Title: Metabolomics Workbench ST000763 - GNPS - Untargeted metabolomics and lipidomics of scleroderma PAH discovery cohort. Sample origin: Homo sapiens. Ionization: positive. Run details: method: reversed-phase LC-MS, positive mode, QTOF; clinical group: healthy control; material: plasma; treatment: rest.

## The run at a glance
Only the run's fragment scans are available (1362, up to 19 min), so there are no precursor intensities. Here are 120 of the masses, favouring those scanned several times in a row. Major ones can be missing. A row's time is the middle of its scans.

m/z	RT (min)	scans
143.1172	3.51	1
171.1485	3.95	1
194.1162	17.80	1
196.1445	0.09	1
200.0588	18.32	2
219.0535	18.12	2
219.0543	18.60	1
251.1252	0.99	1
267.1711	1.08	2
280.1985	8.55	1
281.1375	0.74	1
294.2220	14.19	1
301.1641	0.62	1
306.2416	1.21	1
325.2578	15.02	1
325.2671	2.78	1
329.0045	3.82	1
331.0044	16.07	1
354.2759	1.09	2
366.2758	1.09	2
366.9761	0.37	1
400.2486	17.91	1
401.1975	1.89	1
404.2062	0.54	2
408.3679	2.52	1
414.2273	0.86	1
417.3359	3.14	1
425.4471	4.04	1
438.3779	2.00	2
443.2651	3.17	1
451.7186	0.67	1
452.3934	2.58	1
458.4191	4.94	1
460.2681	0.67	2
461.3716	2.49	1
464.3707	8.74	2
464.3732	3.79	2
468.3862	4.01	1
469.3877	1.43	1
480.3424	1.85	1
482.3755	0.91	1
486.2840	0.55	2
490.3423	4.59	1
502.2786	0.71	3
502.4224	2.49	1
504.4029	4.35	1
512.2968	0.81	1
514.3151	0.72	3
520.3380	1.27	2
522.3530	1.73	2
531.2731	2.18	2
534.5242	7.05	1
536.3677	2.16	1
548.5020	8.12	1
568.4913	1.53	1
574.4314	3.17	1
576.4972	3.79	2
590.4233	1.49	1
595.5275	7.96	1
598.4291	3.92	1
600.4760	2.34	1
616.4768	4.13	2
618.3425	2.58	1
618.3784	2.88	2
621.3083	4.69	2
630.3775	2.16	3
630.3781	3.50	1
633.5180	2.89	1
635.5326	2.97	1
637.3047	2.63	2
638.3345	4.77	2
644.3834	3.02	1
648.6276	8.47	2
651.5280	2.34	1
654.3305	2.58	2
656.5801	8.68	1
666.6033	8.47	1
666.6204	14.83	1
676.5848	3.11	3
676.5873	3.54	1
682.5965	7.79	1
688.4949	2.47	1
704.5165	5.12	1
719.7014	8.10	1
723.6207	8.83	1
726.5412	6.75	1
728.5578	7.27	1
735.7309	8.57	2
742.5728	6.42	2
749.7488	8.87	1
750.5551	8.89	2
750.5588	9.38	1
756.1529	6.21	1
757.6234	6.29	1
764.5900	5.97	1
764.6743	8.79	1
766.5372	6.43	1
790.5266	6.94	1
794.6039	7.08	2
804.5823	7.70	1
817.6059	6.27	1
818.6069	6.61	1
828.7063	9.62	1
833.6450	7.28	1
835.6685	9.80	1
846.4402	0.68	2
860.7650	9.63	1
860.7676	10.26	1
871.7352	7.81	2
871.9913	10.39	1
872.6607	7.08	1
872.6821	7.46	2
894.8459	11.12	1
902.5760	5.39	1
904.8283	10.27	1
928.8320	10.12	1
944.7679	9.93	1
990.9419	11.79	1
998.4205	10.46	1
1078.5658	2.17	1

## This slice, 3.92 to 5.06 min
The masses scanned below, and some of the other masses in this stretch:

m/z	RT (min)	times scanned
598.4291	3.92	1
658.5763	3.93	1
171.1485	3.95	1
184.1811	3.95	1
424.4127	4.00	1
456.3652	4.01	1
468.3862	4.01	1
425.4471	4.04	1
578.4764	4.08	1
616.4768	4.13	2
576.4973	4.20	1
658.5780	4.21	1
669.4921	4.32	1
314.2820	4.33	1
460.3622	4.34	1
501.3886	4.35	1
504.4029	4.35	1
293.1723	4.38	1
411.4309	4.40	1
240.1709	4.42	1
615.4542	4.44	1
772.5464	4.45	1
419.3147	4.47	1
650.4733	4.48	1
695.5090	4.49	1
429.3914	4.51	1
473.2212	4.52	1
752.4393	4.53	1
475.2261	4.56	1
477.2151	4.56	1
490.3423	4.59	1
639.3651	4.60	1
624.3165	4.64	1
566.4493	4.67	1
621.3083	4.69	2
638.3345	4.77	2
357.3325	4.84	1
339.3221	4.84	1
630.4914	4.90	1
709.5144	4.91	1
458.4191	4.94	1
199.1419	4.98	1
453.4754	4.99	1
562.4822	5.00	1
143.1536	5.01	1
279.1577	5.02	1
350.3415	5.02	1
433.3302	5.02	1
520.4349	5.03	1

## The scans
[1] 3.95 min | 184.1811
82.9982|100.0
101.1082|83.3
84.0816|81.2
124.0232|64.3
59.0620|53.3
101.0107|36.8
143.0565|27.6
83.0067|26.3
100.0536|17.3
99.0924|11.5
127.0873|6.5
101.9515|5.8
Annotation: Low-mass fragments fit 101.1082 C5H13N2+, 99.0924 C5H11N2+, 84.0816 C5H10N+.

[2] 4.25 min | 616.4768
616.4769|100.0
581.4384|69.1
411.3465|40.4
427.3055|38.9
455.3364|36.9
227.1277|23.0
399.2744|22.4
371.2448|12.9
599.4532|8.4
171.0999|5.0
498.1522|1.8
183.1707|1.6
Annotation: Mass differences fit NH3 to 599.4532. Fragment formulas: 581.4384 C34H61O7+, 455.3364 C26H47O6+, 427.3055 C24H43O6+, 411.3465 C25H47O4+. Tentative composition C34H66NO8+.

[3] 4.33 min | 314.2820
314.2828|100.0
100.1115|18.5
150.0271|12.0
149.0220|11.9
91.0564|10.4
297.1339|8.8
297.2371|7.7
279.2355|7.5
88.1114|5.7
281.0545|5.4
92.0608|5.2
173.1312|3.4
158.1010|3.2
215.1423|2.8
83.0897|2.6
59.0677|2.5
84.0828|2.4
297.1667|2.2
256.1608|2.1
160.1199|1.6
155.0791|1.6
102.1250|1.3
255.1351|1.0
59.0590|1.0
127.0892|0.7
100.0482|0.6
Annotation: Low-mass fragments fit 100.1115 C6H14N+, 88.1114 C5H14N+.

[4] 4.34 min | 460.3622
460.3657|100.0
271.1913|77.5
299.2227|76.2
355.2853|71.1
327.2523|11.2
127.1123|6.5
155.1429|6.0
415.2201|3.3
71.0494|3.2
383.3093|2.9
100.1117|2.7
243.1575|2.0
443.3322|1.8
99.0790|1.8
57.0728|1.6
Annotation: Ion C25H50NO6+, likely [M+NH4]+ of C25H46O6; structure open. Class: Glycerolipids.

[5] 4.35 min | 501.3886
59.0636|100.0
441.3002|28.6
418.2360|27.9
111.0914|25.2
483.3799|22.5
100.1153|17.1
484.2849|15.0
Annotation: Mass differences fit H2O to 483.3799. Ion formula C27H53N2O6+; adduct and structure open. This ion alone may not settle the call.

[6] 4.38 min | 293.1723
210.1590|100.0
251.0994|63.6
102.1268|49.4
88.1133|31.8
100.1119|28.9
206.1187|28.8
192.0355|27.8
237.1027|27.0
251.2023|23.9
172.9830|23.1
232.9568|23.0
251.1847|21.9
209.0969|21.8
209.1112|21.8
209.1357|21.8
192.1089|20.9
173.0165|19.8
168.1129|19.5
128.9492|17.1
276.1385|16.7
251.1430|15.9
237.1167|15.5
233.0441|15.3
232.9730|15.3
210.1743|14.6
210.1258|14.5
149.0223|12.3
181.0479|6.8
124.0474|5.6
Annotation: Tentative composition C17H25O4+. This spectrum alone may not be enough to confirm it.

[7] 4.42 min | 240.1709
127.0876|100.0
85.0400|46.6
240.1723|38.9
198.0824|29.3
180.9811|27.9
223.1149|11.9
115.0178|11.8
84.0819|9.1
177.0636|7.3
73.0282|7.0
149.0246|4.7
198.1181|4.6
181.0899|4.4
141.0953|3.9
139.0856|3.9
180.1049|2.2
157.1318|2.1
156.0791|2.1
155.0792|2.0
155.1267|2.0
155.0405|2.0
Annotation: Low-mass fragments fit 127.0876 C6H11N2O+, 85.0400 C3H5N2O+, 73.0282 C3H5O2+. Ranked ion formulas (unconfirmed): C12H22N3O2+, score 0.10.

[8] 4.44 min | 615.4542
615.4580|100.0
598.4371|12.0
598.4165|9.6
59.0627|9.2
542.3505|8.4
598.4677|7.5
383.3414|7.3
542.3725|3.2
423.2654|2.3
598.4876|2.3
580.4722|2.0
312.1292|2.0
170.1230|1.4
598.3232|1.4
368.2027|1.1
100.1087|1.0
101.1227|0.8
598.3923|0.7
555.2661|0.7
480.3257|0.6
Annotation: Tentative composition C33H63N2O8+. This ion alone may not settle the call.

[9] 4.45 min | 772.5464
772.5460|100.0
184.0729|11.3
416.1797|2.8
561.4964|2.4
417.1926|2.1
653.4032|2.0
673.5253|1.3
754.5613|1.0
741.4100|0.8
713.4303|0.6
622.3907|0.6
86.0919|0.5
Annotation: Ion C42H79NO9P+, likely [M+H]+ of C42H78NO9P; structure open.

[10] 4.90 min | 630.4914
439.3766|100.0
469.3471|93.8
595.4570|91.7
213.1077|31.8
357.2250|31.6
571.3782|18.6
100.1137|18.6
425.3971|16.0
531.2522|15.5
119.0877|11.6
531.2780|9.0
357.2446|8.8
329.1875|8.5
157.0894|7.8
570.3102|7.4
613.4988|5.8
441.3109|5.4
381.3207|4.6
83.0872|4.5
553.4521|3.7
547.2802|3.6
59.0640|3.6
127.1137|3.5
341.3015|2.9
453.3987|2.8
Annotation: Mass differences fit H2O + NH3 to 595.4570. Tentative composition C35H68NO8+.

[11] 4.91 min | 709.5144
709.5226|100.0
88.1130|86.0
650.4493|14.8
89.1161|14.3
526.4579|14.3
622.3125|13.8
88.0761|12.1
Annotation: Low-mass fragments fit 88.1130 C5H14N+, 88.0761 C4H10NO+.

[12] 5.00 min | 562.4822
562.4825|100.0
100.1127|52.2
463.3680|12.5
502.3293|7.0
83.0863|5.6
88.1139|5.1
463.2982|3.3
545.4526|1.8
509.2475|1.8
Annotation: Low-mass fragments fit 100.1127 C6H14N+, 83.0863 C6H11+. Ranked ion formulas (unconfirmed): C35H64NO4+, score 0.73.

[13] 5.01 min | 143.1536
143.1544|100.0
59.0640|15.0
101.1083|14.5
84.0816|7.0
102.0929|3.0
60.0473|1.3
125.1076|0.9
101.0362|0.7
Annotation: Mass differences fit C3H9N to 84.0816. Ion C8H19N2+, likely [M+H]+ of C8H18N2; structure open. Class: Organonitrogen compounds.
Structure candidates for C8H18N2 [M+H]+, most likely first: N,N'-di(propan-2-yl)ethene-1,2-diamine, CC(C)NC=CNC(C)C 0.06; N,N'-di(propan-2-yl)ethanimidamide, CC(=NC(C)C)NC(C)C 0.06; not listed 0.88

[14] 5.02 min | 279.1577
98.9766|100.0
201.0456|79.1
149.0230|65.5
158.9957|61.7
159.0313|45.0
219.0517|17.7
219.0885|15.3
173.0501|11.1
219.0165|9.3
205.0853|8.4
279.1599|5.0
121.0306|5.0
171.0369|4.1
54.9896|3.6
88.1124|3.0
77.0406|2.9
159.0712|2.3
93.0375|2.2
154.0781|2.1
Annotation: Tentative composition C16H23O4+. Possibly formed in the source. Some main peaks are unassigned, so the spectrum may be mixed.

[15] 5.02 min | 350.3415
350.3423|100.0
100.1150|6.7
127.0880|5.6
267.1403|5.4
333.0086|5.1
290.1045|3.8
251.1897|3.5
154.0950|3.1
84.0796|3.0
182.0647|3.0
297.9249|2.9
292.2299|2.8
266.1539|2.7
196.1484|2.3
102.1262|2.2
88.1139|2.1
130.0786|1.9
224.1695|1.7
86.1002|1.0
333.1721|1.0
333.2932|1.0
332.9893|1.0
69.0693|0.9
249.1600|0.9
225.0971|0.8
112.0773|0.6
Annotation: Tentative composition C23H44NO+. This spectrum alone may not be enough to confirm it.

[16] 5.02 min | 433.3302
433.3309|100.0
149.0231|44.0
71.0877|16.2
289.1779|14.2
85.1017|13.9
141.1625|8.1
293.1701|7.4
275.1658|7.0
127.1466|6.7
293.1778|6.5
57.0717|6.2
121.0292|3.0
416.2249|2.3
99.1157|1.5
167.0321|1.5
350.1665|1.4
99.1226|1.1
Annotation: Ion formula C27H45O4+; adduct and structure open. This scan alone may not settle the call.

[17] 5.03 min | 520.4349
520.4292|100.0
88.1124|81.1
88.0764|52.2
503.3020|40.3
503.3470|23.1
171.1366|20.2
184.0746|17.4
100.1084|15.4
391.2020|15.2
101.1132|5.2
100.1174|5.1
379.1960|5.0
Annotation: Low-mass fragments fit 88.1124 C5H14N+, 88.0764 C4H10NO+.

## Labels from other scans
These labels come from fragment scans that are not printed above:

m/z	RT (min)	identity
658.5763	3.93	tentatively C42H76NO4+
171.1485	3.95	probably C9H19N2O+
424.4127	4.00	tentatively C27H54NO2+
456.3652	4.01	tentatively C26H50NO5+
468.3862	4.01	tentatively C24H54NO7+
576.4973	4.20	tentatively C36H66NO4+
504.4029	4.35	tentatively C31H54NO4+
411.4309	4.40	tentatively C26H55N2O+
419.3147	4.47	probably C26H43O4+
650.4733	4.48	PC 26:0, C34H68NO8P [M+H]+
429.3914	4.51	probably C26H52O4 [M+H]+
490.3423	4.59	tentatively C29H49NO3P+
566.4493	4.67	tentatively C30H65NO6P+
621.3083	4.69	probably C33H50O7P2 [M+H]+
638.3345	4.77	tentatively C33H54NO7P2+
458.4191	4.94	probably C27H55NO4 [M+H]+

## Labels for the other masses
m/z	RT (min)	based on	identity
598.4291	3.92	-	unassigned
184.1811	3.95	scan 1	unassigned
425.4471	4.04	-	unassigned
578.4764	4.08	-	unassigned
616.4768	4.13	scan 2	tentatively C34H66NO8+
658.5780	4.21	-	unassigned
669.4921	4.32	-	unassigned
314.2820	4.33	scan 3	unassigned
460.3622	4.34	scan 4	probably C25H46O6 [M+NH4]+
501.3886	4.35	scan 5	probably C27H53N2O6+
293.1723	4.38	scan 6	tentatively C17H25O4+
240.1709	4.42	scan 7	unassigned
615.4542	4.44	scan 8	tentatively C33H63N2O8+
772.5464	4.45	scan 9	probably C42H78NO9P [M+H]+
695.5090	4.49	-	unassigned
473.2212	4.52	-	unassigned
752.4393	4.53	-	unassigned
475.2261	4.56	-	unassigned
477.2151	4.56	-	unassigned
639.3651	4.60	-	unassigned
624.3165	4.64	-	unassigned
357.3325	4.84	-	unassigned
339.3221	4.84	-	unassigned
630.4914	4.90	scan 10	tentatively C35H68NO8+
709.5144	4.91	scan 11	unassigned
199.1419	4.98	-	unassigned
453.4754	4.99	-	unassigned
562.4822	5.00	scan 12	unassigned
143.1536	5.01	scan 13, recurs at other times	probably C8H18N2 [M+H]+ (perhaps background, or a peak's tail)
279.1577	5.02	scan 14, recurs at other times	tentatively C16H23O4+ (the spectrum may be mixed) (perhaps background, or a peak's tail)
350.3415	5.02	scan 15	tentatively C23H44NO+
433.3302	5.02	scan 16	probably C27H45O4+
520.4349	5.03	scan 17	unassigned